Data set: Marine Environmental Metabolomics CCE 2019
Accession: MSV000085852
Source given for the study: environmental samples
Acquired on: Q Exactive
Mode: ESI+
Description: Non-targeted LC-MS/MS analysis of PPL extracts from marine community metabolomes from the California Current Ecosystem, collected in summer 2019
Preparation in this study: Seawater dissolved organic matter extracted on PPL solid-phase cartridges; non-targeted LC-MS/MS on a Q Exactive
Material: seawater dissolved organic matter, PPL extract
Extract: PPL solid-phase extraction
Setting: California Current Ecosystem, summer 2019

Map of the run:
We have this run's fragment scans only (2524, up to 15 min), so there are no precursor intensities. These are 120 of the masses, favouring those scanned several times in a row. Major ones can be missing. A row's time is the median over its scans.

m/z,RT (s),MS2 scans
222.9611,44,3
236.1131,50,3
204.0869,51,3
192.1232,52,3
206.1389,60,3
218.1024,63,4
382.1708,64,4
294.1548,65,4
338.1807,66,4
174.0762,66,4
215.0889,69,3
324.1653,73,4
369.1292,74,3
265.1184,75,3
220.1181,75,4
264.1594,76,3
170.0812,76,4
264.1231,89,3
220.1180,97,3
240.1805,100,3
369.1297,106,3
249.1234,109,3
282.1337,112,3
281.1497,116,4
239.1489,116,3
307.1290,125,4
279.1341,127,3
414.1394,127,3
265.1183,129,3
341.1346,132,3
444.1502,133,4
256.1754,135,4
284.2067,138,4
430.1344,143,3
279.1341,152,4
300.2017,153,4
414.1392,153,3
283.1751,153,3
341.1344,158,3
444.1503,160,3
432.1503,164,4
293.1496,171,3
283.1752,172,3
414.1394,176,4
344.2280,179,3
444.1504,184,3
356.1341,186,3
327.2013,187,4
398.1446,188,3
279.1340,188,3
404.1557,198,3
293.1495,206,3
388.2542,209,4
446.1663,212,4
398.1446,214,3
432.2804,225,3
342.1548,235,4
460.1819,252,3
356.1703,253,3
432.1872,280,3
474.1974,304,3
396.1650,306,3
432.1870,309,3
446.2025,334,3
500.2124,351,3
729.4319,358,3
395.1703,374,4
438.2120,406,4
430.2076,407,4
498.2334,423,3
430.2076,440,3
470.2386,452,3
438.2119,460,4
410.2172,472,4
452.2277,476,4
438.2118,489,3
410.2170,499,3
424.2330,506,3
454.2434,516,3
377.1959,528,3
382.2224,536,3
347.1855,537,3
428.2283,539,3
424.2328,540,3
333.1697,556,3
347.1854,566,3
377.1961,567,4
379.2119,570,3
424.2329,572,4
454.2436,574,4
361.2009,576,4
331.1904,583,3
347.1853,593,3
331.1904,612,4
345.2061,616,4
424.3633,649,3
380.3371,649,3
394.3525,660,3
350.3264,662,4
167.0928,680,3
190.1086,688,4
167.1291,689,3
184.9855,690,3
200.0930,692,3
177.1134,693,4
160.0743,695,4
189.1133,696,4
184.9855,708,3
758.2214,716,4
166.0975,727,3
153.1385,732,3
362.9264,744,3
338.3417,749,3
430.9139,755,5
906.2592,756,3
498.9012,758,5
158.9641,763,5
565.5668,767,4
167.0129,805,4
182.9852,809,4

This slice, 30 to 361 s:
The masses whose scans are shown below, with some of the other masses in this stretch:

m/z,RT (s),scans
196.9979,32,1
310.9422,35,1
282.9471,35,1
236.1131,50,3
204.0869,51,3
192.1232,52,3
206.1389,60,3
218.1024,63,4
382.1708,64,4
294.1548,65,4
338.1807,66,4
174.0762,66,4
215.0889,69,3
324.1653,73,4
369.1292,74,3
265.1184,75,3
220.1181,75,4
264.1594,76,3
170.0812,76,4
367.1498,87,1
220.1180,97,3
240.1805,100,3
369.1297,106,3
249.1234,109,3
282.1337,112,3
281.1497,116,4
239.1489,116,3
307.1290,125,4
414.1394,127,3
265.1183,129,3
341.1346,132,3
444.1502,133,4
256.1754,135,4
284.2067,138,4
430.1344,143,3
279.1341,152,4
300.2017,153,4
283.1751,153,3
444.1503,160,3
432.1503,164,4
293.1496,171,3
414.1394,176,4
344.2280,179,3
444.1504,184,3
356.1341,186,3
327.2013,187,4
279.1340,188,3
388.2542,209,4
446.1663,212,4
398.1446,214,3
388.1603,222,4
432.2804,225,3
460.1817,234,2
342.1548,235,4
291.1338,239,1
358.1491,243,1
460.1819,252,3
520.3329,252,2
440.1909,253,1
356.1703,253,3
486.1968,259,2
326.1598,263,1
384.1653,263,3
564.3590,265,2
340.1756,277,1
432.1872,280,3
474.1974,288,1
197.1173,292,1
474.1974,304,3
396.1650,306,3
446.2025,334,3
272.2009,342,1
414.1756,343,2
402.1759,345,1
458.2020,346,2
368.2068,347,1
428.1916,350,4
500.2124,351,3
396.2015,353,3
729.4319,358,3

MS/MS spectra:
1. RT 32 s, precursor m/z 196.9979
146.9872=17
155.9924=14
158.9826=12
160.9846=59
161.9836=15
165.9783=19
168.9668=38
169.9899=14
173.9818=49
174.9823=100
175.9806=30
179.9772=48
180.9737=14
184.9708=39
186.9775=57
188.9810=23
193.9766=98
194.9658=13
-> Reads as inorganic or metal-containing ion. Confidence 0.65.

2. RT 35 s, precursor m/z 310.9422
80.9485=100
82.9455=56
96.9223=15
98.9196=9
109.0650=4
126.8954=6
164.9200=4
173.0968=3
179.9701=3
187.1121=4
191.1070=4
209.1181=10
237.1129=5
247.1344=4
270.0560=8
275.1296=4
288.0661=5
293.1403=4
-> Reads as inorganic or metal-containing ion. Confidence 0.80.

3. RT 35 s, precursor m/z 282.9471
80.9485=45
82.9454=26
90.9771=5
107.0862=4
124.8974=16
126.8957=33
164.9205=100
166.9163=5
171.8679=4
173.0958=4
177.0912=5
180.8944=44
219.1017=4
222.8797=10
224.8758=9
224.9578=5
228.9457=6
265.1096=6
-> Reads as inorganic or metal-containing ion. Confidence 0.65.

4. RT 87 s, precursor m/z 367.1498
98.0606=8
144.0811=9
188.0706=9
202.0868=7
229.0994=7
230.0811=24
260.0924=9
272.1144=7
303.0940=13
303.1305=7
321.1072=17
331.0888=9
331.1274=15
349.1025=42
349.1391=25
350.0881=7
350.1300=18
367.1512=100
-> Composition C17H23N2O7+; not identified further. A better scan would help confirm this.

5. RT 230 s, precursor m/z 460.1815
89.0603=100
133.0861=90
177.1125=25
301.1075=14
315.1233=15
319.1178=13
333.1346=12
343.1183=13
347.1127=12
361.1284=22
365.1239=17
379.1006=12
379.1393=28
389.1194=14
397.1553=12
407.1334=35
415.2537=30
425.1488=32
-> C20H30NO11+; most likely C20H26O11 as [M+NH4]+. No structure assigned. Confidence 0.95.
Peak assignments:
- 89.0603 C4H9O2+
- 133.0861 C6H13O3+
- 177.1125 C8H17O4+
- 301.1075 C17H17O5+
- 315.1233 C18H19O5+
- 319.1178 C17H19O6+
- 333.1346 C18H21O6+
- 343.1183 C19H19O6+
- 361.1284 C19H21O7+
- 365.1239 C18H21O8+
- 379.1393 C19H23O8+
Candidates for C20H26O11 [M+NH4]+, with the chance of each:
- Yadanziolide B, CC1=CC(=O)C(O)C2(C)C1C(O)C1OC(=O)C(O)C3(O)C4(CO)OCC13C2C(O)C4O, p=0.09
- Pasakbumin D, CC1=CC(=O)C(O)C2(C)C1CC1OC(=O)C(O)C3(O)C(O)(CO)C(O)C4(O)OCC13C42, p=0.05
- not listed, p=0.86

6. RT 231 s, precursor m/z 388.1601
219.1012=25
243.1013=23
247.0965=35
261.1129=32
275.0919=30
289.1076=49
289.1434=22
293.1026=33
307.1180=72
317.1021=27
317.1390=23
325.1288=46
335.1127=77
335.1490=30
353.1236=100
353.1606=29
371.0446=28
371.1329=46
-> C17H26NO9+; most likely C17H22O9 as [M+NH4]+. No structure assigned. Confidence 0.98. Class: Prenol lipids.
Peak assignments:
- 247.0965 C14H15O4+
- 261.1129 C15H17O4+
- 275.0919 C15H15O5+
- 289.1076 C16H17O5+
- 293.1026 C15H17O6+
- 307.1180 C16H19O6+
- 317.1021 C17H17O6+
- 325.1288 C16H21O7+ loss of CH5NO2
- 335.1127 C17H19O7+ loss of 2 H2O + NH3
- 353.1236 C17H21O8+ loss of H2O + NH3

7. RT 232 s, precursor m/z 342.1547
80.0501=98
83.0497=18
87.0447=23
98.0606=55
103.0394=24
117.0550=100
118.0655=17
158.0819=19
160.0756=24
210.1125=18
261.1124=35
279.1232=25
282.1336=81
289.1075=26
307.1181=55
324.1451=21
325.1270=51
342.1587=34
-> Composition C16H24NO7+; not identified further. Confidence 1.00.
Peak assignments:
- 80.0501 C5H6N+
- 83.0497 C5H7O+
- 87.0447 C4H7O2+
- 98.0606 C5H8NO+
- 103.0394 C4H7O3+
- 117.0550 C5H9O3+
- 118.0655 C8H8N+
- 158.0819 C7H12NO3+ loss of C9H12O4
- 160.0756 C10H10NO+ loss of C6H14O6
- 210.1125 C11H16NO3+ loss of C5H8O4
- 261.1124 C15H17O4+
- 279.1232 C15H19O5+ loss of CH5NO2
- 289.1075 C16H17O5+ loss of 2 H2O + NH3
- 307.1181 C16H19O6+ loss of H2O + NH3
- 324.1451 C16H22NO6+ loss of H2O
- 342.1587 C16H24NO7+ (precursor)

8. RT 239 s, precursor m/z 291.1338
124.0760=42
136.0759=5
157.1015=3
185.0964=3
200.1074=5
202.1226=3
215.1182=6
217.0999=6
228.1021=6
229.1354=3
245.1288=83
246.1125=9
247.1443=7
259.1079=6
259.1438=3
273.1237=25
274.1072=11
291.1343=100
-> Composition C15H19N2O4+; not identified further. Confidence 1.00.
Peak assignments:
- 124.0760 C7H10NO+ loss of C8H9NO3
- 136.0759 C8H10NO+ loss of C7H9NO3
- 157.1015 C12H13+ loss of C3H6N2O4
- 200.1074 C13H14NO+ loss of C2H5NO3
- 202.1226 C13H16NO+ loss of C2H3NO3
- 215.1182 C13H15N2O+ loss of C2H4O3
- 228.1021 C14H14NO2+ loss of CH5NO2
- 245.1288 C14H17N2O2+ loss of CH2O2
- 246.1125 C14H16NO3+ loss of CH3NO
- 247.1443 C14H19N2O2+ loss of CO2
- 259.1079 C14H15N2O3+ loss of CH4O
- 273.1237 C15H17N2O3+ loss of H2O
- 291.1343 C15H19N2O4+ (precursor)

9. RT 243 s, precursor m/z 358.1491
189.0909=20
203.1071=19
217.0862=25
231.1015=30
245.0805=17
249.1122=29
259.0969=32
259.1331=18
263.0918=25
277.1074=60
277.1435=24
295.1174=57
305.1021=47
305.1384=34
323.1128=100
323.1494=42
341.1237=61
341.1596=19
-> C16H24NO8+; most likely C16H20O8 as [M+NH4]+. No structure assigned. Confidence 0.96.
Peak assignments:
- 189.0909 C12H13O2+ loss of C4H11NO6
- 203.1071 C13H15O2+ loss of C3H9NO6
- 217.0862 C13H13O3+
- 231.1015 C14H15O3+
- 249.1122 C14H17O4+ loss of C2H7NO4
- 259.0969 C15H15O4+
- 263.0918 C14H15O5+
- 277.1074 C15H17O5+
- 305.1021 C16H17O6+ loss of 2 H2O + NH3
- 323.1128 C16H19O7+ loss of H2O + NH3
- 341.1237 C16H21O8+ loss of NH3

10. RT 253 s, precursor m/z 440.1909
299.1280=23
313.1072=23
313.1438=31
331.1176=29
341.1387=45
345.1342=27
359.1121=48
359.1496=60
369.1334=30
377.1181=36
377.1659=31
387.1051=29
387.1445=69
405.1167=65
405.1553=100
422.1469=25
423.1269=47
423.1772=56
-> C21H30NO9+; most likely C21H26O9 as [M+NH4]+. No structure assigned. Confidence 0.94.
Peak assignments:
- 299.1280 C18H19O4+
- 313.1072 C18H17O5+
- 313.1438 C19H21O4+
- 341.1387 C20H21O5+
- 345.1342 C19H21O6+
- 359.1496 C20H23O6+
- 387.1445 C21H23O7+ loss of 2 H2O + NH3
- 405.1553 C21H25O8+ loss of H2O + NH3

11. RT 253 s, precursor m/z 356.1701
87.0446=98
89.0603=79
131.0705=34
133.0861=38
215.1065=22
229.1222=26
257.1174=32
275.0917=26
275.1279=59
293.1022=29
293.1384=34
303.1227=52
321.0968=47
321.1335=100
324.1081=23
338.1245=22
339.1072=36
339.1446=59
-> C17H26NO7+; most likely C17H22O7 as [M+NH4]+. No structure assigned. Confidence 0.97.
Peak assignments:
- 87.0446 C4H7O2+
- 89.0603 C4H9O2+
- 131.0705 C6H11O3+
- 133.0861 C6H13O3+
- 215.1065 C14H15O2+
- 229.1222 C15H17O2+
- 257.1174 C16H17O3+
- 275.0917 C15H15O5+
- 275.1279 C16H19O4+
- 293.1022 C15H17O6+
- 321.1335 C17H21O6+ loss of H2O + NH3
- 339.1446 C17H23O7+ loss of NH3

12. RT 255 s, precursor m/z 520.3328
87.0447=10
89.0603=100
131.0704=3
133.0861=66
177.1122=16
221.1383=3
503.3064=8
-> C22H46O12, seen as [M+NH4]+. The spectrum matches undecaethylene glycol, OCCOCCOCCOCCOCCOCCOCCOCCOCCOCCOCCO (MSI level 2). Compound class: Organooxygen compounds.
Peak assignments:
- 87.0447 C4H7O2+
- 89.0603 C4H9O2+ (piece *CCOCCO)
- 131.0704 C6H11O3+
- 133.0861 C6H13O3+ (piece *CCOCCOCCO)
- 177.1122 C8H17O4+ (piece *CCOCCOCCOCCO)
- 221.1383 C10H21O5+ (piece *CCOCCOCCOCCOCCO)

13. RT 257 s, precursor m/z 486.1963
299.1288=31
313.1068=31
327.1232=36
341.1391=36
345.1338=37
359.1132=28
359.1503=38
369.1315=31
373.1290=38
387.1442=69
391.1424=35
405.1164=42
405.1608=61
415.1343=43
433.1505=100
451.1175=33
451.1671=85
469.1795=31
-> Composition C22H32NO11+; not identified further. Confidence 1.00.
Peak assignments:
- 327.1232 C19H19O5+
- 341.1391 C20H21O5+
- 345.1338 C19H21O6+
- 359.1132 C19H19O7+
- 359.1503 C20H23O6+
- 373.1290 C20H21O7+
- 387.1442 C21H23O7+
- 433.1505 C22H25O9+ loss of 2 H2O + NH3

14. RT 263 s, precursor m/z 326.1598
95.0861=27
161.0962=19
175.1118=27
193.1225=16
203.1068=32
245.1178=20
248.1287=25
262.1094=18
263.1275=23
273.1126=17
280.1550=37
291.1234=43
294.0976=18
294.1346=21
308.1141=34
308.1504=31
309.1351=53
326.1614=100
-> Composition C16H24NO6+; not identified further. Confidence 1.00.
Peak assignments:
- 95.0861 C7H11+
- 161.0962 C11H13O+ loss of C5H11NO5
- 175.1118 C12H15O+ loss of C4H9NO5
- 193.1225 C12H17O2+ loss of C4H7NO4
- 203.1068 C13H15O2+ loss of C3H9NO4
- 245.1178 C15H17O3+
- 248.1287 C14H18NO3+ loss of C2H6O3
- 273.1126 C16H17O4+ loss of 2 H2O + NH3
- 280.1550 C15H22NO4+ loss of CH2O2
- 291.1234 C16H19O5+ loss of H2O + NH3
- 294.1346 C15H20NO5+ loss of CH4O
- 308.1504 C16H22NO5+ loss of H2O
- 309.1351 C16H21O6+ loss of NH3
- 326.1614 C16H24NO6+ (precursor)

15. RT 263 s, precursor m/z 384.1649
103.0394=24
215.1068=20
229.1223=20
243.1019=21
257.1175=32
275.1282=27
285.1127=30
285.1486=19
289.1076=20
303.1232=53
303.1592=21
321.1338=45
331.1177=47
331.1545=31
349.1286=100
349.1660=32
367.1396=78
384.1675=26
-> C18H26NO8+; most likely C18H22O8 as [M+NH4]+. No structure assigned. Confidence 0.98.
Peak assignments:
- 103.0394 C4H7O3+
- 215.1068 C14H15O2+ loss of C4H11NO6
- 229.1223 C15H17O2+ loss of C3H9NO6
- 243.1019 C15H15O3+
- 257.1175 C16H17O3+
- 275.1282 C16H19O4+ loss of C2H7NO4
- 285.1127 C17H17O4+
- 289.1076 C16H17O5+
- 303.1232 C17H19O5+
- 321.1338 C17H21O6+ loss of CH5NO2
- 349.1286 C18H21O7+ loss of H2O + NH3
- 367.1396 C18H23O8+ loss of NH3
- 384.1675 C18H26NO8+ (precursor)

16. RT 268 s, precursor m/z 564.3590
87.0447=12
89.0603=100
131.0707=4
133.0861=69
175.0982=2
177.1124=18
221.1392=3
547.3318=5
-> [M+NH4]+ of dodecaethylene glycol (C24H50O13); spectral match. C(COCCOCCOCCOCCOCCO)OCCOCCOCCOCCOCCOCCO.
Peak assignments:
- 87.0447 C4H7O2+
- 89.0603 C4H9O2+ (piece *CCOCCO)
- 131.0707 C6H11O3+
- 133.0861 C6H13O3+ (piece *CCOCCOCCO)
- 177.1124 C8H17O4+ (piece *CCOCCOCCOCCO)
- 221.1392 C10H21O5+ (piece *CCOCCOCCOCCOCCO)

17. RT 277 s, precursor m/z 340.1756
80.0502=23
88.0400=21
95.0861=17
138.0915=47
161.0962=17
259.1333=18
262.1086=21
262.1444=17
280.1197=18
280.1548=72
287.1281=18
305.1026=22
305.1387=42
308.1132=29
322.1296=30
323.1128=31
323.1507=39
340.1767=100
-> Composition C17H26NO6+; not identified further. Confidence 0.99.
Peak assignments:
- 80.0502 C5H6N+
- 88.0400 C3H6NO2+
- 95.0861 C7H11+
- 138.0915 C8H12NO+
- 161.0962 C11H13O+ loss of C6H13NO5
- 259.1333 C16H19O3+
- 262.1086 C14H16NO4+
- 262.1444 C15H20NO3+ loss of C2H6O3
- 280.1197 C14H18NO5+ loss of C3H8O
- 280.1548 C15H22NO4+ loss of C2H4O2
- 287.1281 C17H19O4+ loss of 2 H2O + NH3
- 305.1387 C17H21O5+ loss of H2O + NH3
- 323.1507 C17H23O6+ loss of NH3
- 340.1767 C17H26NO6+ (precursor)

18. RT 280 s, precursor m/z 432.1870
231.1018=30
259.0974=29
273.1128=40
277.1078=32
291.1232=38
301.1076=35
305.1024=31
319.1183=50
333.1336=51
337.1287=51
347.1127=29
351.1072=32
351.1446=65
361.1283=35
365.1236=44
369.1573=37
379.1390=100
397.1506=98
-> C19H30NO10+; most likely C19H26O10 as [M+NH4]+. No structure assigned. Confidence 0.94.
Peak assignments:
- 231.1018 C14H15O3+
- 273.1128 C16H17O4+
- 291.1232 C16H19O5+
- 301.1076 C17H17O5+
- 305.1024 C16H17O6+
- 319.1183 C17H19O6+
- 333.1336 C18H21O6+
- 337.1287 C17H21O7+
- 351.1446 C18H23O7+
- 365.1236 C18H21O8+
- 379.1390 C19H23O8+ loss of 2 H2O + NH3
- 397.1506 C19H25O9+ loss of H2O + NH3

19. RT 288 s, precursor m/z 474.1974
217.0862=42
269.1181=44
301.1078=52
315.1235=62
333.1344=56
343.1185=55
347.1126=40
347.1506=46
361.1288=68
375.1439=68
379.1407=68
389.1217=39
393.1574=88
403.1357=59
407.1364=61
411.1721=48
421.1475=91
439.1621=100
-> Composition C21H32NO11+; not identified further. Confidence 0.93.
Peak assignments:
- 217.0862 C13H13O3+
- 315.1235 C18H19O5+
- 333.1344 C18H21O6+
- 343.1185 C19H19O6+
- 347.1506 C19H23O6+
- 361.1288 C19H21O7+
- 379.1407 C19H23O8+
- 439.1621 C21H27O10+ loss of H2O + NH3

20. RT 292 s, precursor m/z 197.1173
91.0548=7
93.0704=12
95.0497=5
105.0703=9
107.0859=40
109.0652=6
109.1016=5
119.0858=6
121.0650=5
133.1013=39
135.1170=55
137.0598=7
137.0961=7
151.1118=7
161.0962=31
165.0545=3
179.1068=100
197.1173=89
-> [M+H]+ of Loliolide (C11H16O3); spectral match. CC1(C)CC(O)CC2(C)OC(=O)C=C12. (Organoheterocyclic compounds / Benzofurans).
Peak assignments:
- 91.0548 C7H7+ loss of C4H10O3
- 93.0704 C7H9+ loss of C4H8O3
- 95.0497 C6H7O+ loss of C5H10O2
- 105.0703 C8H9+ loss of C3H8O3
- 107.0859 C8H11+ loss of C3H6O3
- 109.0652 C7H9O+ loss of C4H8O2
- 109.1016 C8H13+ loss of C3H4O3
- 119.0858 C9H11+ loss of C2H6O3
- 121.0650 C8H9O+ loss of C3H8O2
- 133.1013 C10H13+ loss of CH2O2 + H2O
- 135.1170 C10H15+ loss of CH2O3
- 137.0598 C8H9O2+ loss of C3H8O
- 137.0961 C9H13O+ loss of C2H4O2
- 151.1118 C10H15O+ loss of CH2O2
- 161.0962 C11H13O+ loss of 2 H2O
- 179.1068 C11H15O2+ loss of H2O
- 197.1173 C11H17O3+ (precursor)

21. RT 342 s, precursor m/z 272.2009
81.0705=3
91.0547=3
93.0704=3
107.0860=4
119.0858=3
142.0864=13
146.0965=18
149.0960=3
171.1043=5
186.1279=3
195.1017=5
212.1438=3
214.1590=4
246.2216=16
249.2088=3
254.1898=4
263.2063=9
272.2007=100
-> C18H26NO+; most likely C18H25NO as [M+H]+. No structure assigned. A better scan would help confirm this. Confidence 0.71.
Peak assignments:
- 81.0705 C6H9+ loss of C12H17NO
- 91.0547 C7H7+ loss of C11H19NO
- 93.0704 C7H9+ loss of C11H17NO
- 107.0860 C8H11+ loss of C10H15NO
- 119.0858 C9H11+ loss of C9H15NO
- 146.0965 C10H12N+ loss of C8H14O
- 149.0960 C10H13O+ loss of C8H13N
- 171.1043 C12H13N+•
- 186.1279 C13H16N+ loss of C5H10O
- 212.1438 C15H18N+ loss of C3H8O
- 214.1590 C15H20N+ loss of C3H6O
- 272.2007 C18H26NO+ (precursor)

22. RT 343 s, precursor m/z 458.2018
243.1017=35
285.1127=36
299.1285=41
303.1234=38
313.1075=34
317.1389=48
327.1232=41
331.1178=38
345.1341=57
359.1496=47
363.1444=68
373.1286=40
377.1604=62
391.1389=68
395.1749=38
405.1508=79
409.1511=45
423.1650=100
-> C21H32NO10+; most likely C21H28O10 as [M+NH4]+. No structure assigned. Confidence 0.95.
Peak assignments:
- 243.1017 C15H15O3+
- 299.1285 C18H19O4+
- 313.1075 C18H17O5+
- 317.1389 C18H21O5+
- 327.1232 C19H19O5+
- 331.1178 C18H19O6+
- 345.1341 C19H21O6+
- 359.1496 C20H23O6+
- 363.1444 C19H23O7+
- 373.1286 C20H21O7+
- 377.1604 C20H25O7+
- 409.1511 C20H25O9+

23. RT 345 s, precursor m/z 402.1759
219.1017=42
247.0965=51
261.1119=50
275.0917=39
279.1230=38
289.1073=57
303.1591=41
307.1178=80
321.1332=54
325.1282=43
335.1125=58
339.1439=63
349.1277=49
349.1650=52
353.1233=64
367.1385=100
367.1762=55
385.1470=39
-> C18H28NO9+; most likely C18H24O9 as [M+NH4]+. No structure assigned.

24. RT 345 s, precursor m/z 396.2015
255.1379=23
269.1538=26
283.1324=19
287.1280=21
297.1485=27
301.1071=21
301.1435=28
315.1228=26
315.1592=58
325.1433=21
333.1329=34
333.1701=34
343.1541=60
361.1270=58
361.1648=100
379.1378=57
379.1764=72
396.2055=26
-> C20H30NO7+; most likely C20H26O7 as [M+NH4]+. No structure assigned.

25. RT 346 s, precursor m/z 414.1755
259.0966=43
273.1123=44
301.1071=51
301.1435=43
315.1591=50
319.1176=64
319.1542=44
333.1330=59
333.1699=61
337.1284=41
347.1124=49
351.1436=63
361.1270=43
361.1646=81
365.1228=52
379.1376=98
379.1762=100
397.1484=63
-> C19H28NO9+; most likely C19H24O9 as [M+NH4]+. No structure assigned.

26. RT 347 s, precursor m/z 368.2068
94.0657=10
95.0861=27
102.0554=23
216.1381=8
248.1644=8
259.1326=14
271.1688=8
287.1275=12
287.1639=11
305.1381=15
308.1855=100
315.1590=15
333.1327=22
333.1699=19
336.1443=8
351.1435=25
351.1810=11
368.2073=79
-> C19H30NO6+; most likely C19H29NO6 as [M+H]+. No structure assigned.

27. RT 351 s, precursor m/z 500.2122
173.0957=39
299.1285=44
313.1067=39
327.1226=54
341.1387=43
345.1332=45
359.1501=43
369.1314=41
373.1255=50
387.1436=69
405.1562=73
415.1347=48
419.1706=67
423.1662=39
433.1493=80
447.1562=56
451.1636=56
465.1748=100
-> Composition C23H34NO11+; not identified further.

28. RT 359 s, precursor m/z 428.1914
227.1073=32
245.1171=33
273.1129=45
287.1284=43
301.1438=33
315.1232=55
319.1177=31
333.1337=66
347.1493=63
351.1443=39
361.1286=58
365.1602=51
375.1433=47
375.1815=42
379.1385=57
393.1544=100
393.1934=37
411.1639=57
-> C20H30NO9+; most likely C20H26O9 as [M+NH4]+. No structure assigned. Confidence 0.97.
Peak assignments:
- 227.1073 C15H15O2+
- 245.1171 C15H17O3+ loss of C5H13NO6
- 287.1284 C17H19O4+
- 301.1438 C18H21O4+
- 315.1232 C18H19O5+
- 333.1337 C18H21O6+
- 347.1493 C19H23O6+
- 351.1443 C18H23O7+ loss of C2H7NO2
- 361.1286 C19H21O7+
- 365.1602 C19H25O7+ loss of CH5NO2

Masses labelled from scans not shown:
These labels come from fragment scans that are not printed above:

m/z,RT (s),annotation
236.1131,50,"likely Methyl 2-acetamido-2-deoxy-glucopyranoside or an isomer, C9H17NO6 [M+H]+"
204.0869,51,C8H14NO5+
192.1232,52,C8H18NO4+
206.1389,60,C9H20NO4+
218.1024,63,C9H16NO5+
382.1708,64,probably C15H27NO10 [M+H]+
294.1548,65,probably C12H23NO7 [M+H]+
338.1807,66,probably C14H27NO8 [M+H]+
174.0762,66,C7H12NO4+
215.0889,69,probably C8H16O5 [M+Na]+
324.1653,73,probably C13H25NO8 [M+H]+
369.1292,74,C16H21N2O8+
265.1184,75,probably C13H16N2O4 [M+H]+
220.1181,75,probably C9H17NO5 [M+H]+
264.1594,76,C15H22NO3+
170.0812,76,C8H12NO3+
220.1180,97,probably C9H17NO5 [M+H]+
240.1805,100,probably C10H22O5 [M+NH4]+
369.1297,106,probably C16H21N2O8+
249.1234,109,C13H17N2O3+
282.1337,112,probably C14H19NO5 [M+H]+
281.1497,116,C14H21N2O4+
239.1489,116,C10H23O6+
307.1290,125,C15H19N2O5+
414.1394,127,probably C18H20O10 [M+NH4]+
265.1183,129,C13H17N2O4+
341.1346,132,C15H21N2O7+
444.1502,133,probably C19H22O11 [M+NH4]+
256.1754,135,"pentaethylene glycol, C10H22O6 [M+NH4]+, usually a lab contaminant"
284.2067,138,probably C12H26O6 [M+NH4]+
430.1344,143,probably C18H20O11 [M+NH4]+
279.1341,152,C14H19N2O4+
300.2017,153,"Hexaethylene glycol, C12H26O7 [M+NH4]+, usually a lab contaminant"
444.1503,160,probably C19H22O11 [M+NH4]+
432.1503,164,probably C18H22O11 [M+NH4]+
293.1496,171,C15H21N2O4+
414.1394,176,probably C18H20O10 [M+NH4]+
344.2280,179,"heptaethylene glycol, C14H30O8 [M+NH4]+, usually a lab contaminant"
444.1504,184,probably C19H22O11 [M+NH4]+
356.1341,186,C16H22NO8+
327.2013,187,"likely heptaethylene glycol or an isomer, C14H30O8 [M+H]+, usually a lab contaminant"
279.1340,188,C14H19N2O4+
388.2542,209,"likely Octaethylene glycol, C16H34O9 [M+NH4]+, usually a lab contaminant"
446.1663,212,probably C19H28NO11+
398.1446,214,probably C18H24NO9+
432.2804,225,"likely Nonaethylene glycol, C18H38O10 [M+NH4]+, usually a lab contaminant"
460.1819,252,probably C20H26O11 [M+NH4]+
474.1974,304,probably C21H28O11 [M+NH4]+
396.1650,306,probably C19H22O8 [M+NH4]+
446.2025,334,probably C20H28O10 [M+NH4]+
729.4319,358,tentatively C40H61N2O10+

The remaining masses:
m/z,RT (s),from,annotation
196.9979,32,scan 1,probably an inorganic or metal-containing ion
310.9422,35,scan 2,probably an inorganic or metal-containing ion
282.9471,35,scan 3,probably an inorganic or metal-containing ion
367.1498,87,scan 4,probably C17H23N2O7+
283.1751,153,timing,"probably [M+H]+ of the molecule that gives 300.2017 (Hexaethylene glycol), usually a lab contaminant"
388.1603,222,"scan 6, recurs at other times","probably C17H22O9 [M+NH4]+ (perhaps background, or a peak's tail)"
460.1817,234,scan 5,probably C20H26O11 [M+NH4]+
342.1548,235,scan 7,C16H24NO7+
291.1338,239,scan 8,C15H19N2O4+
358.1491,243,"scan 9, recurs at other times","probably C16H20O8 [M+NH4]+ (perhaps background, or a peak's tail)"
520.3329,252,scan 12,"putatively undecaethylene glycol, C22H46O12 [M+NH4]+, usually a lab contaminant"
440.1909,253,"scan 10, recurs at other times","probably C21H26O9 [M+NH4]+ (perhaps background, or a peak's tail)"
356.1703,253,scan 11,probably C17H22O7 [M+NH4]+
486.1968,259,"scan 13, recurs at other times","C22H32NO11+ (perhaps background, or a peak's tail)"
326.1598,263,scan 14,C16H24NO6+
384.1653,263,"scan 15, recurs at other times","probably C18H22O8 [M+NH4]+ (perhaps background, or a peak's tail)"
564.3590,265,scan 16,"putatively dodecaethylene glycol, C24H50O13 [M+NH4]+, usually a lab contaminant"
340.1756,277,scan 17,C17H26NO6+
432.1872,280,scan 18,probably C19H26O10 [M+NH4]+
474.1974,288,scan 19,C21H32NO11+
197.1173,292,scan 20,"putatively Loliolide, C11H16O3 [M+H]+"
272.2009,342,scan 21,probably C18H25NO [M+H]+
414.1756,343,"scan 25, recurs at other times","probably C19H24O9 [M+NH4]+ (perhaps background, or a peak's tail)"
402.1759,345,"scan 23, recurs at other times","probably C18H24O9 [M+NH4]+ (perhaps background, or a peak's tail)"
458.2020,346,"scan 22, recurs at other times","probably C21H28O10 [M+NH4]+ (perhaps background, or a peak's tail)"
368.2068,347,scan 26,probably C19H29NO6 [M+H]+
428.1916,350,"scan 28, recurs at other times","probably C20H26O9 [M+NH4]+ (perhaps background, or a peak's tail)"
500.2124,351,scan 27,probably C23H34NO11+
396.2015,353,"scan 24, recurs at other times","probably C20H26O7 [M+NH4]+ (perhaps background, or a peak's tail)"

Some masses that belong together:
- At 153 s, 2 masses probably come from one molecule, Hexaethylene glycol (C12H26O7), usually a lab contaminant: 300.2017 [M+NH4]+ and 283.1751 [M+H]+.